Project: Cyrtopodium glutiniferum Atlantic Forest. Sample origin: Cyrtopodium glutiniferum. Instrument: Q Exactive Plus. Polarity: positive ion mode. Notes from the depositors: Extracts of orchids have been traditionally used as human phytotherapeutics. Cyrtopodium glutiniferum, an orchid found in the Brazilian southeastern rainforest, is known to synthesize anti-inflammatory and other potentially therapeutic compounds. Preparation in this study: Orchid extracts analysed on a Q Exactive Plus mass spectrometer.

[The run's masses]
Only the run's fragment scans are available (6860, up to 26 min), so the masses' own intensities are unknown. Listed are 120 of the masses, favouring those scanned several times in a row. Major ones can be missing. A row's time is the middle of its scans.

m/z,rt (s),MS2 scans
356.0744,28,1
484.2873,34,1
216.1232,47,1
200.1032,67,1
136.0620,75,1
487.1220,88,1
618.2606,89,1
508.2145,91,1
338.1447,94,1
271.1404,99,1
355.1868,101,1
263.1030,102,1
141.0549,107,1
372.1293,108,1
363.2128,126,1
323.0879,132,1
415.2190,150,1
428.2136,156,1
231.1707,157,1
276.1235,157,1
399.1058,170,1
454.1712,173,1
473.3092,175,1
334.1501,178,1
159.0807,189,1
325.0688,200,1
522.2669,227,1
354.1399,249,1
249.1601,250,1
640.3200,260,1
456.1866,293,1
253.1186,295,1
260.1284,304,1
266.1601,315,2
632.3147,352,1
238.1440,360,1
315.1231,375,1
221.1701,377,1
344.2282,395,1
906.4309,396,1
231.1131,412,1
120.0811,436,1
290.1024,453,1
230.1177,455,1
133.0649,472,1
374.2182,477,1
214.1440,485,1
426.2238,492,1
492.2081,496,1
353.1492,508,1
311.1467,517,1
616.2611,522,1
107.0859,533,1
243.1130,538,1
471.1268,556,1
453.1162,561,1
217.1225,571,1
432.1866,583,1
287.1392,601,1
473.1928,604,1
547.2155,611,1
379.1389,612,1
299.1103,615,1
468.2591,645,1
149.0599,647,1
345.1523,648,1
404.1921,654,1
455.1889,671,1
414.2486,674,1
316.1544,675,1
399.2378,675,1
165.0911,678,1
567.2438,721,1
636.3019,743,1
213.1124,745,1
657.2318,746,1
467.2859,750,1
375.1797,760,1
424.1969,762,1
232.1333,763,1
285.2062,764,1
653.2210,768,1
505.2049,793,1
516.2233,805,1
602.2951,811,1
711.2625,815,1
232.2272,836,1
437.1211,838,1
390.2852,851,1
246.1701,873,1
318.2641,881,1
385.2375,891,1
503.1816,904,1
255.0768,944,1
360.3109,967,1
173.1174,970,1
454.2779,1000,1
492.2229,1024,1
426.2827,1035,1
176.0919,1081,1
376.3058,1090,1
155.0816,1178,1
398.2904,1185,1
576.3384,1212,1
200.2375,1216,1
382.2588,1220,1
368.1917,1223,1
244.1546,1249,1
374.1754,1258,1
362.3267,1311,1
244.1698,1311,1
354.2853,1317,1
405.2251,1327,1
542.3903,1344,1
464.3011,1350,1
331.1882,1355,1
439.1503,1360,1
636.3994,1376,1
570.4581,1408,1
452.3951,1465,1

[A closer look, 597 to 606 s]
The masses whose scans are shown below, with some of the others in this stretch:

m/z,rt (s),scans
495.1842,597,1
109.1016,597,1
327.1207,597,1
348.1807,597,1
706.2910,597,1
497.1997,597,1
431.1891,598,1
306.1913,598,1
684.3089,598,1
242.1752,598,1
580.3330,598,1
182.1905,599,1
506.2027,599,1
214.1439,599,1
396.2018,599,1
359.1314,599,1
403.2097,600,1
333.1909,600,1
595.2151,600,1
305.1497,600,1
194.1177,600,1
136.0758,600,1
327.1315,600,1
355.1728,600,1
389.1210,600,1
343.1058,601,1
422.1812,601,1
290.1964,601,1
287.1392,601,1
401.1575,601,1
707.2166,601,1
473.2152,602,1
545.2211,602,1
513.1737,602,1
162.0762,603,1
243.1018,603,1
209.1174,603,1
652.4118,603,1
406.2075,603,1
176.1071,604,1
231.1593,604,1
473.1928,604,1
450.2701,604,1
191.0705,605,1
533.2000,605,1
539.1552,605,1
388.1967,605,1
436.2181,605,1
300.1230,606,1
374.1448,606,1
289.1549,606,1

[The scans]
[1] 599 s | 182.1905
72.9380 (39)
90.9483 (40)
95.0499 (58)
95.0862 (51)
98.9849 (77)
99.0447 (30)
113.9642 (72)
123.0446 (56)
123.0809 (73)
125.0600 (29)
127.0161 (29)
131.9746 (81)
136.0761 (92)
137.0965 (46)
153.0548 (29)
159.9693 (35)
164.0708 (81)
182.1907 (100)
Best ion formula, uncertain: C12H24N+. Much of the strong signal is not assigned to this ion.

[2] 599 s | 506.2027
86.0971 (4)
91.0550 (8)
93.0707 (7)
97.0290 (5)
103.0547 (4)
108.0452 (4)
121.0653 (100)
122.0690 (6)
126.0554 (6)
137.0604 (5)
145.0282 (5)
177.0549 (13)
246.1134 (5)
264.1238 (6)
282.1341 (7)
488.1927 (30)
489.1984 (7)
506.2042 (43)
Composition C25H32NO10+; not identified further.
Peak assignments: 86.0971 C5H12N+; 91.0550 C7H7+; 93.0707 C7H9+; 97.0290 C5H5O2+; 103.0547 C8H7+; 108.0452 C6H6NO+; 121.0653 C8H9O+; 126.0554 C6H8NO2+; 137.0604 C8H9O2+; 145.0282 C9H5O2+; 177.0549 C10H9O3+; 246.1134 C14H16NO3+; 264.1238 C14H18NO4+; 282.1341 C14H20NO5+; 488.1927 C25H30NO9+ loss of H2O; 506.2042 C25H32NO10+ precursor

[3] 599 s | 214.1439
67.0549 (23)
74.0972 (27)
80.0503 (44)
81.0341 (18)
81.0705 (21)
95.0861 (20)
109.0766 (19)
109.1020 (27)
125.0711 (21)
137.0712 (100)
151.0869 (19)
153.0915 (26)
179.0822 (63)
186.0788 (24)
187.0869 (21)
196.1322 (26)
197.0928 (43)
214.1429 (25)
Best ion formula, uncertain: C11H20NO3+. Much of the strong signal is not assigned to this ion.

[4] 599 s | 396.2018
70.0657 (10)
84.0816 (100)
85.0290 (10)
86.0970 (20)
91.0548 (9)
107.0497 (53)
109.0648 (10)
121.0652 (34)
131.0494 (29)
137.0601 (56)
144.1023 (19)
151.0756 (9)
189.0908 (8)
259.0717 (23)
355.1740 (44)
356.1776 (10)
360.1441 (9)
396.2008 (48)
Best ion formula, uncertain: C20H30NO7+.
Peak assignments: 70.0657 C4H8N+; 84.0816 C5H10N+; 85.0290 C4H5O2+; 86.0970 C5H12N+; 91.0548 C7H7+; 107.0497 C7H7O+; 109.0648 C7H9O+; 121.0652 C8H9O+; 131.0494 C9H7O+; 137.0601 C8H9O2+; 144.1023 C7H14NO2+; 151.0756 C9H11O2+; 189.0908 C12H13O2+; 396.2008 C20H30NO7+ precursor

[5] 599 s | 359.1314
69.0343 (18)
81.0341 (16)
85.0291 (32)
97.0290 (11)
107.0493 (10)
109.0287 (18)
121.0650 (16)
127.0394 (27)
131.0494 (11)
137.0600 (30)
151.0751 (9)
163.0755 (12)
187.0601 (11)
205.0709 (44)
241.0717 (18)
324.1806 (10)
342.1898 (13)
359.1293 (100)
Low-mass fragments fit 131.0494 C9H7O+, 127.0394 C6H7O3+, 121.0650 C8H9O+, 109.0287 C6H5O2+, 107.0493 C7H7O+, 97.0290 C5H5O2+, 85.0291 C4H5O2+, 81.0341 C5H5O+, 69.0343 C4H5O+. No confident formula. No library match.

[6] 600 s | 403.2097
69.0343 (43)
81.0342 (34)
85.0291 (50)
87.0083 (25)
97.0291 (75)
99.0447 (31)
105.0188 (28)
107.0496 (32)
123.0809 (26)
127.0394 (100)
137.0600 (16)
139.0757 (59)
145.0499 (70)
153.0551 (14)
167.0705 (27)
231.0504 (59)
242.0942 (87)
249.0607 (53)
Low-mass fragments fit 153.0551 C8H9O3+, 145.0499 C6H9O4+, 127.0394 C6H7O3+, 123.0809 C8H11O+, 107.0496 C7H7O+, 105.0188 C3H5O4+, 99.0447 C5H7O2+, 97.0291 C5H5O2+, 87.0083 C3H3O3+, 85.0291 C4H5O2+, 81.0342 C5H5O+, 69.0343 C4H5O+. No confident formula. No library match.

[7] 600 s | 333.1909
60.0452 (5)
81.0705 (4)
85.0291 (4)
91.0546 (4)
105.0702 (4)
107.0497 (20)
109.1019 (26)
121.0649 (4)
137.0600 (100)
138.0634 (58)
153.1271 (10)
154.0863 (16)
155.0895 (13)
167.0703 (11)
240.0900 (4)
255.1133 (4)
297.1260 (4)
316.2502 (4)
Best ion formula, uncertain: C16H29O7+.
Peak assignments: 81.0705 C6H9+; 91.0546 C7H7+; 107.0497 C7H7O+; 109.1019 C8H13+; 121.0649 C8H9O+; 137.0600 C8H9O2+; 153.1271 C10H17O+; 167.0703 C9H11O3+

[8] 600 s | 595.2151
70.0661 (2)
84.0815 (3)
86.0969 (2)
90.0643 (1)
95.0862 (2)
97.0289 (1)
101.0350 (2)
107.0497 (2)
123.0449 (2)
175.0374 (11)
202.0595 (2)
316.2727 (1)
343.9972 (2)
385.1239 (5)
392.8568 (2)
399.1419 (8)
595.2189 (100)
Low-mass fragments fit 123.0449 C7H7O2+, 107.0497 C7H7O+, 101.0350 C3H5N2O2+, 97.0289 C5H5O2+, 95.0862 C7H11+, 86.0969 C5H12N+, 84.0815 C5H10N+. No confident formula. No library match.

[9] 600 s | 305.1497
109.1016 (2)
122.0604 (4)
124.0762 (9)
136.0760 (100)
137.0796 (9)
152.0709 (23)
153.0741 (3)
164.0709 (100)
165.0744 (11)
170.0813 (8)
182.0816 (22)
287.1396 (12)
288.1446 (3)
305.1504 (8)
Composition C16H21N2O4+; not identified further. Class: Pyridines and derivatives.
Peak assignments: 124.0762 C7H10NO+; 136.0760 C8H10NO+; 152.0709 C8H10NO2+; 164.0709 C9H10NO2+; 170.0813 C8H12NO3+; 182.0816 C9H12NO3+; 287.1396 C16H19N2O3+ loss of H2O; 305.1504 C16H21N2O4+ precursor

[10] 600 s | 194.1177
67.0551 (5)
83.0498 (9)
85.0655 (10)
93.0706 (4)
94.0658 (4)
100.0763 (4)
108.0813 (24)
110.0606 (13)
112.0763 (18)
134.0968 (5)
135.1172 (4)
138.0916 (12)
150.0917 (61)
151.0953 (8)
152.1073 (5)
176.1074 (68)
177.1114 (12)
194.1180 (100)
Composition C11H16NO2+; not identified further.
Peak assignments: 67.0551 C5H7+; 83.0498 C5H7O+; 85.0655 C5H9O+; 93.0706 C7H9+; 94.0658 C6H8N+; 100.0763 C5H10NO+ loss of C6H6O; 108.0813 C7H10N+ loss of C4H6O2; 110.0606 C6H8NO+ loss of C5H8O; 112.0763 C6H10NO+ loss of C5H6O; 134.0968 C9H12N+ loss of C2H4O2; 135.1172 C10H15+ loss of CHNO2; 138.0916 C8H12NO+ loss of C3H4O; 150.0917 C9H12NO+ loss of C2H4O; 152.1073 C9H14NO+ loss of C2H2O; 176.1074 C11H14NO+ loss of H2O; 194.1180 C11H16NO2+ precursor

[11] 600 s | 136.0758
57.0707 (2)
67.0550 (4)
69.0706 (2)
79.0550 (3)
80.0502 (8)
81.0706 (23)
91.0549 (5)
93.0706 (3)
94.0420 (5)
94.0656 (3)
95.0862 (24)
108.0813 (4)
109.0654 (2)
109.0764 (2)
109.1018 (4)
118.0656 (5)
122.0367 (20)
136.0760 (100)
Composition C8H10NO+; not identified further.
Peak assignments: 67.0550 C5H7+ loss of C3H3NO; 69.0706 C5H9+ loss of C3HNO; 79.0550 C6H7+ loss of C2H3NO; 80.0502 C5H6N+ loss of C3H4O; 81.0706 C6H9+ loss of C2HNO; 91.0549 C7H7+ loss of CH3NO; 93.0706 C7H9+ loss of HNCO; 94.0420 C6H6O+•; 94.0656 C6H8N+ loss of C2H2O; 108.0813 C7H10N+ loss of CO; 109.0654 C7H9O+ loss of HCN; 118.0656 C8H8N+ loss of H2O; 136.0760 C8H10NO+ precursor

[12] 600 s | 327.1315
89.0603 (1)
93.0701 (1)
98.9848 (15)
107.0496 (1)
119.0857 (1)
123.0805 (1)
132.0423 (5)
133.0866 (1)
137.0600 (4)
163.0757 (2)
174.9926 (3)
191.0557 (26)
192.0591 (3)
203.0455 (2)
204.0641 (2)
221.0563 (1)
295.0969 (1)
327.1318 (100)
Best ion formula, uncertain: C16H20N2NaO4+.
Structure candidates for C16H20N2O4 [M+Na]+, most likely first: 0.22 Tomaymycin, CC=C1CC2C(OC)Nc3cc(O)c(OC)cc3C(=O)N2C1; 0.78 none of these
Peak assignments: 132.0423 C6H7NNaO+; 137.0600 C8H9O2+; 163.0757 C10H11O2+; 191.0557 C8H10NNaO3+•; 203.0455 C10H7N2O3+; 204.0641 C9H11NNaO3+; 327.1318 C16H20N2NaO4+ precursor

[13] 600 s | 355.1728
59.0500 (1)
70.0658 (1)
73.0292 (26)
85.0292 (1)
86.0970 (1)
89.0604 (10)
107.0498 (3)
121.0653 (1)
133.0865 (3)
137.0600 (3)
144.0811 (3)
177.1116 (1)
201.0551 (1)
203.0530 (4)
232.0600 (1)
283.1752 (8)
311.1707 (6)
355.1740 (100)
Likely formula C16H28O7 ([M+Na]+, ion C16H28NaO7+).
Peak assignments: 73.0292 C3H5O2+; 89.0604 C4H9O2+; 107.0498 C7H7O+; 133.0865 C6H13O3+; 137.0600 C8H9O2+; 203.0530 C6H12NaO6+; 355.1740 C16H28NaO7+ precursor

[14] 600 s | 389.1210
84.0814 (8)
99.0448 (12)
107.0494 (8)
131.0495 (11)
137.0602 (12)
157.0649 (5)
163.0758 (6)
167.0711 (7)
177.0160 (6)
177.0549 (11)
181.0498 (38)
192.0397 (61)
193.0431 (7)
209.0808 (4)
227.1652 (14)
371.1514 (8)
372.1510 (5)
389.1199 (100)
Low-mass fragments fit 167.0711 C9H11O3+, 107.0494 C7H7O+, 99.0448 C5H7O2+, 84.0814 C5H10N+. No confident formula. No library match.

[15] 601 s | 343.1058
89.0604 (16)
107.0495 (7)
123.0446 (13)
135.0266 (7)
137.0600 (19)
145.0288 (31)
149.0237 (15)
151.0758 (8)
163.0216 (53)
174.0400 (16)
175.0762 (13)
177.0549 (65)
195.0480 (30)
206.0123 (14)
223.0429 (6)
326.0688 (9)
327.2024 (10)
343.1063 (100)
Likely formula C16H20N2O4 ([M+K]+, ion C16H20KN2O4+). Class: Pyridines and derivatives. This ion alone may not settle the call.
Peak assignments: 107.0495 C7H7O+; 123.0446 C7H7O2+; 137.0600 C8H9O2+; 145.0288 C9H5O2+; 149.0237 C8H5O3+; 151.0758 C9H11O2+; 175.0762 C11H11O2+; 177.0549 C10H9O3+; 343.1063 C16H20KN2O4+ precursor

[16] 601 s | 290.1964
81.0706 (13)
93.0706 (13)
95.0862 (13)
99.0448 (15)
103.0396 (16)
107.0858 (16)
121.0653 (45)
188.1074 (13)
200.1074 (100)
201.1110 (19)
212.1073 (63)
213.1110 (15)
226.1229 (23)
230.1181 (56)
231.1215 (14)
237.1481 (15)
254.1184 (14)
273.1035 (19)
Best ion formula, uncertain: C14H28NO5+. The call may need more than this one scan.

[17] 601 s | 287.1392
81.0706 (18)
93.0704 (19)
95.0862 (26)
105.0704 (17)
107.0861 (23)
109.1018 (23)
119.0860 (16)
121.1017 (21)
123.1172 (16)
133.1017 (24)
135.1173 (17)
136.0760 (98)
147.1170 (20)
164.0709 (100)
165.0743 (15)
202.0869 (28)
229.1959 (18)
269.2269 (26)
Composition C16H19N2O3+; not identified further.
Peak assignments: 81.0706 C6H9+; 93.0704 C7H9+; 95.0862 C7H11+; 105.0704 C8H9+; 107.0861 C8H11+; 109.1018 C8H13+; 119.0860 C9H11+; 121.1017 C9H13+; 123.1172 C9H15+; 133.1017 C10H13+; 135.1173 C10H15+; 136.0760 C8H10NO+; 147.1170 C11H15+; 164.0709 C9H10NO2+; 202.0869 C12H12NO2+ loss of C4H7NO

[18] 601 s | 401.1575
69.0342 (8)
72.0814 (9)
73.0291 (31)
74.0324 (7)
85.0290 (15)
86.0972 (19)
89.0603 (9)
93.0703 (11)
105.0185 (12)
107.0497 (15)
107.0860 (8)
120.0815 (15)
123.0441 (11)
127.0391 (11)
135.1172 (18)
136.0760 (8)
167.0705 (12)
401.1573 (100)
Low-mass fragments fit 136.0760 C8H10NO+, 135.1172 C10H15+, 127.0391 C6H7O3+, 123.0441 C7H7O2+, 120.0815 C8H10N+, 107.0860 C8H11+, 107.0497 C7H7O+, 105.0185 C3H5O4+, 93.0703 C7H9+, 89.0603 C4H9O2+, 86.0972 C5H12N+, 85.0290 C4H5O2+, 73.0291 C3H5O2+, 72.0814 C4H10N+, 69.0342 C4H5O+. No confident formula. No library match.

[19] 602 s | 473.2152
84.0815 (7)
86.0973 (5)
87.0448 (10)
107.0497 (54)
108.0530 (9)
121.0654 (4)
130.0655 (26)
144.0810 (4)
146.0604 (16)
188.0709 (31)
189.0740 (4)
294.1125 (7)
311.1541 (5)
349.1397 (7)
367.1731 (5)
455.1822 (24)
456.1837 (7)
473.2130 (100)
Low-mass fragments fit 144.0810 C10H10N+, 130.0655 C9H8N+, 121.0654 C8H9O+, 107.0497 C7H7O+, 87.0448 C4H7O2+, 86.0973 C5H12N+, 84.0815 C5H10N+. No confident formula. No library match.

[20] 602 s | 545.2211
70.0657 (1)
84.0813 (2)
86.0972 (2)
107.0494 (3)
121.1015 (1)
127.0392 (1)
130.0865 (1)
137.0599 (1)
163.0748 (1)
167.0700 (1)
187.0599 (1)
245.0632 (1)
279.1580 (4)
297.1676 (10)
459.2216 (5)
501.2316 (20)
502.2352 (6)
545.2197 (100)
Losses from the precursor: C3H2O3 to 459.2216. Low-mass fragments fit 127.0392 C6H7O3+, 107.0494 C7H7O+, 86.0972 C5H12N+, 84.0813 C5H10N+. No confident formula. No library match.

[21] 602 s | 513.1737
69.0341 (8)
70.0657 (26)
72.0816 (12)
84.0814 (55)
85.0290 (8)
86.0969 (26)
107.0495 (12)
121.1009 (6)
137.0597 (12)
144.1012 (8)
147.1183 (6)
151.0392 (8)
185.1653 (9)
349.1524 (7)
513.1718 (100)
Low-mass fragments fit 151.0392 C8H7O3+, 107.0495 C7H7O+, 86.0969 C5H12N+, 85.0290 C4H5O2+, 84.0814 C5H10N+, 72.0816 C4H10N+, 70.0657 C4H8N+, 69.0341 C4H5O+. No confident formula. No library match.

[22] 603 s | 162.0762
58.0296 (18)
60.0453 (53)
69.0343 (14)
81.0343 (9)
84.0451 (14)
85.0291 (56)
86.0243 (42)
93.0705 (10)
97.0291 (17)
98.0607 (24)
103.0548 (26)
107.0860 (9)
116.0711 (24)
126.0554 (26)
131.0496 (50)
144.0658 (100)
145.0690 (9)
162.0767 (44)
Composition C6H12NO4+; not identified further.
Structure candidates, most likely first: 0.11 2-amino-3,4,5,6-tetrahydroxyhexanal, NC(C=O)C(O)C(O)C(O)CO as [M+H-H2O]+; 0.05 Glucosamine, NC1C(O)OC(CO)C(O)C1O as [M+H-H2O]+; 0.03 3-amino-2,3-dideoxy-scyllo-inosose, NC1CC(=O)C(O)C(O)C1O as [M+H]+; 0.81 none of these
Peak assignments: 58.0296 C2H4NO+; 60.0453 C2H6NO+; 69.0343 C4H5O+ loss of C2H7NO3; 81.0343 C5H5O+; 84.0451 C4H6NO+ loss of C2H6O3; 85.0291 C4H5O2+ loss of C2H7NO2; 86.0243 C3H4NO2+ loss of C3H8O2; 97.0291 C5H5O2+; 98.0607 C5H8NO+ loss of CH2O2 + H2O; 116.0711 C5H10NO2+ loss of CH2O2; 126.0554 C6H8NO2+ loss of 2 H2O; 144.0658 C6H10NO3+ loss of H2O; 162.0767 C6H12NO4+ precursor

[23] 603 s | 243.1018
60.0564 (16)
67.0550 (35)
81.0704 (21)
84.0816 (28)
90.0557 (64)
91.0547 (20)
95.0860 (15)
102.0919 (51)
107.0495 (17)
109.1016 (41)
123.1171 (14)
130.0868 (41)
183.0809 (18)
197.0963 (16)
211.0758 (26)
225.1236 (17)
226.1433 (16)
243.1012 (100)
Losses from the precursor: CH4O to 211.0758, CH2O2 to 197.0963, C2H4O2 to 183.0809. Low-mass fragments fit 107.0495 C7H7O+, 102.0919 C5H12NO+, 95.0860 C7H11+, 91.0547 C7H7+, 90.0557 C3H8NO2+, 84.0816 C5H10N+, 81.0704 C6H9+. No confident formula. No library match.

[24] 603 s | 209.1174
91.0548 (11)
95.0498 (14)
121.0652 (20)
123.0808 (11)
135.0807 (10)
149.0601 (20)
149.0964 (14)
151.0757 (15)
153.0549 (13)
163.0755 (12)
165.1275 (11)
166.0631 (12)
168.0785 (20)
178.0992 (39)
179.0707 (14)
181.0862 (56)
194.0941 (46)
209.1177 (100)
Composition C12H17O3+; not identified further.
Structure candidates, most likely first: 0.09 alpha-Asarone, CC=Cc1cc(OC)c(OC)cc1OC as [M+H]+; 0.09 Isoelemicin, CC=Cc1cc(OC)c(OC)c(OC)c1 as [M+H]+; 0.03 1-(3,4,5-trimethoxyphenyl)propan-2-ol, COc1cc(CC(C)O)cc(OC)c1OC as [M+H-H2O]+ (in silico); 0.79 none of these
Peak assignments: 91.0548 C7H7+; 95.0498 C6H7O+; 121.0652 C8H9O+ loss of C4H8O2; 123.0808 C8H11O+ loss of C4H6O2; 135.0807 C9H11O+ loss of C3H6O2; 149.0601 C9H9O2+ loss of C3H8O; 149.0964 C10H13O+ loss of C2H4O2; 151.0757 C9H11O2+ loss of C3H6O; 153.0549 C8H9O3+ loss of C4H8; 163.0755 C10H11O2+ loss of C2H6O; 165.1275 C11H17O+ loss of CO2; 166.0631 C9H10O3+•; 168.0785 C9H12O3+•; 178.0992 C11H14O2+•; 179.0707 C10H11O3+ loss of C2H6; 181.0862 C10H13O3+ loss of C2H4; 194.0941 C11H14O3+•; 209.1177 C12H17O3+ precursor

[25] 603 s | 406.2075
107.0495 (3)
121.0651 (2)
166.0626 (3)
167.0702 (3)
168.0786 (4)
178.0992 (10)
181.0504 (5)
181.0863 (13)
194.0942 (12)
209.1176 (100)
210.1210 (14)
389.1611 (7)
Likely formula C18H28O9 ([M+NH4]+, ion C18H32NO9+).
Peak assignments: 181.0504 C9H9O4+; 181.0863 C10H13O3+; 194.0942 C11H14O3+•; 209.1176 C12H17O3+

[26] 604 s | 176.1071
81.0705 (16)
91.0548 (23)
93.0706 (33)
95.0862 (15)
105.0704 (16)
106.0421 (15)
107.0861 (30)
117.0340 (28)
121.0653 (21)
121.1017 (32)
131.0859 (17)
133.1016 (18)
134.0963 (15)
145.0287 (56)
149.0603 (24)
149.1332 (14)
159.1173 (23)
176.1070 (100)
Best ion formula, uncertain: C11H14NO+.
Peak assignments: 81.0705 C6H9+ loss of C5H5NO; 91.0548 C7H7+ loss of C4H7NO; 93.0706 C7H9+ loss of C4H5NO; 95.0862 C7H11+ loss of C4H3NO; 105.0704 C8H9+ loss of C3H5NO; 106.0421 C7H6O+•; 107.0861 C8H11+ loss of C3H3NO; 117.0340 C8H5O+ loss of C3H9N; 121.0653 C8H9O+ loss of C3H5N; 121.1017 C9H13+ loss of C2HNO; 131.0859 C10H11+ loss of CH3NO; 133.1016 C10H13+ loss of HNCO; 134.0963 C9H12N+ loss of C2H2O; 176.1070 C11H14NO+ precursor

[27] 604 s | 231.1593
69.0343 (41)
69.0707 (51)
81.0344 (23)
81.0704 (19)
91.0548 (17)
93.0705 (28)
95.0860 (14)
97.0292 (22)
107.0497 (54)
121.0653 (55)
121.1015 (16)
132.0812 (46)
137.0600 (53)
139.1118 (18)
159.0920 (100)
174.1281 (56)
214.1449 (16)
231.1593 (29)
Low-mass fragments fit 174.1281 C12H16N+, 159.0920 C10H11N2+, 132.0812 C9H10N+, 95.0860 C7H11+, 81.0704 C6H9+, 69.0343 C4H5O+. No confident formula. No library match.

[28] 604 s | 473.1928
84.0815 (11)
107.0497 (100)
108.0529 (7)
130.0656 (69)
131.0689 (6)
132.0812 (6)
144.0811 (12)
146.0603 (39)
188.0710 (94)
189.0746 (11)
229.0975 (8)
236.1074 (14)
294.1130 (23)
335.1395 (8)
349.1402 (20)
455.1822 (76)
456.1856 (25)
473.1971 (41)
Likely formula C24H28N2O8 ([M+H]+, ion C24H29N2O8+).
Peak assignments: 84.0815 C5H10N+; 107.0497 C7H7O+; 130.0656 C9H8N+; 132.0812 C9H10N+; 144.0811 C10H10N+; 146.0603 C9H8NO+; 188.0710 C11H10NO2+; 229.0975 C13H13N2O2+; 236.1074 C16H14NO+; 294.1130 C18H16NO3+; 335.1395 C20H19N2O3+; 349.1402 C17H21N2O6+; 455.1822 C24H27N2O7+ loss of H2O; 473.1971 C24H29N2O8+ precursor

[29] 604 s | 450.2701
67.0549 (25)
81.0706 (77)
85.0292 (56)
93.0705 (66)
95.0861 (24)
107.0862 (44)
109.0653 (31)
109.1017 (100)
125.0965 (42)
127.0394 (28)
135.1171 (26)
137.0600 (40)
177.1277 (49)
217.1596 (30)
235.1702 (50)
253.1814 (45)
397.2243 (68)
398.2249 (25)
Likely formula C21H36O9 ([M+NH4]+, ion C21H40NO9+).
Peak assignments: 67.0549 C5H7+; 81.0706 C6H9+; 85.0292 C4H5O2+; 93.0705 C7H9+; 95.0861 C7H11+; 107.0862 C8H11+; 109.0653 C7H9O+; 109.1017 C8H13+; 125.0965 C8H13O+; 127.0394 C6H7O3+; 135.1171 C10H15+; 137.0600 C8H9O2+; 177.1277 C12H17O+; 217.1596 C15H21O+; 235.1702 C15H23O2+; 253.1814 C15H25O3+; 397.2243 C21H33O7+ loss of 2 H2O + NH3

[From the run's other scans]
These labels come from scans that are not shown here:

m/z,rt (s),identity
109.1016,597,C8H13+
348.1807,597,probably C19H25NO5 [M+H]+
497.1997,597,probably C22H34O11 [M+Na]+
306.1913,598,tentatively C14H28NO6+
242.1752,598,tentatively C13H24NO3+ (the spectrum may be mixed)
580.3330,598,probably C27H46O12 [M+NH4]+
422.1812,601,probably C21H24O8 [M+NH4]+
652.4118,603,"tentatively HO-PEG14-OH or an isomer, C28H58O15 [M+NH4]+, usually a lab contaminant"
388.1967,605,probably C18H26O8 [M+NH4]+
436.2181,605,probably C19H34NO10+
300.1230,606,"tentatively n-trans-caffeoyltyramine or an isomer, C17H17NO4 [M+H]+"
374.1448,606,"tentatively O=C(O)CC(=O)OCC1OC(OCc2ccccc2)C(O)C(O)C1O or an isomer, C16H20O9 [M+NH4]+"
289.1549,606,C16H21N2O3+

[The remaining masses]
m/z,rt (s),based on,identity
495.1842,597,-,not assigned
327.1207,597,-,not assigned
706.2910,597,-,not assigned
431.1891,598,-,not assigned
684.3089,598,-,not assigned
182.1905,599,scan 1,tentatively C12H24N+ (the spectrum may be mixed)
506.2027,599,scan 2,C25H32NO10+
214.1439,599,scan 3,tentatively C11H20NO3+ (the spectrum may be mixed)
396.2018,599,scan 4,tentatively C20H30NO7+
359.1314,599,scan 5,not assigned
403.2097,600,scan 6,not assigned
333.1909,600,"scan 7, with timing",probably [M+H]+ of the molecule that gives 355.1728 (C16H28O7)
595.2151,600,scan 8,not assigned
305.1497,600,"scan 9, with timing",probably [M+H]+ of the molecule that gives 343.1058 (C16H20N2O4)
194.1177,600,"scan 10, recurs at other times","C11H16NO2+ (perhaps background, or a peak's tail)"
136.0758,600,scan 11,C8H10NO+
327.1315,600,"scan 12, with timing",probably [M+Na]+ of the molecule that gives 343.1058 (C16H20N2O4)
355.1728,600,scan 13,probably C16H28O7 [M+Na]+
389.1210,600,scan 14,not assigned
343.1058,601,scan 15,probably C16H20N2O4 [M+K]+
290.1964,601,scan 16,tentatively C14H28NO5+
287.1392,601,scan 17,C16H19N2O3+
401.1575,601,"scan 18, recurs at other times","not assigned (perhaps background, or a peak's tail)"
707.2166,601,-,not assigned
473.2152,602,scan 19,not assigned
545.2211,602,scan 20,not assigned
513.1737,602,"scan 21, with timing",probably [M+K]+ of the molecule that gives 497.1997 (C22H34O11)
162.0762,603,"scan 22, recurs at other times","C6H12NO4+ (perhaps background, or a peak's tail)"
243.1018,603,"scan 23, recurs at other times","not assigned (perhaps background, or a peak's tail)"
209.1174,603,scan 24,C12H17O3+
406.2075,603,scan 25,probably C18H28O9 [M+NH4]+
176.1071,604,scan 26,tentatively C11H14NO+
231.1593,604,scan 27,not assigned
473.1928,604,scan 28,probably C24H28N2O8 [M+H]+
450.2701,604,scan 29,probably C21H36O9 [M+NH4]+
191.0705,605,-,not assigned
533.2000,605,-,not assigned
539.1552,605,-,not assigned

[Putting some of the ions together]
- At 597 s, 2 masses probably come from one molecule, C22H34O11: 497.1997 [M+Na]+ and 513.1737 [M+K]+.
- At 600 s, 2 masses probably come from one molecule, C16H28O7: 355.1728 [M+Na]+ and 333.1909 [M+H]+.
- At 601 s, 3 masses probably come from one molecule, C16H20N2O4: 343.1058 [M+K]+, 305.1497 [M+H]+ and 327.1315 [M+Na]+.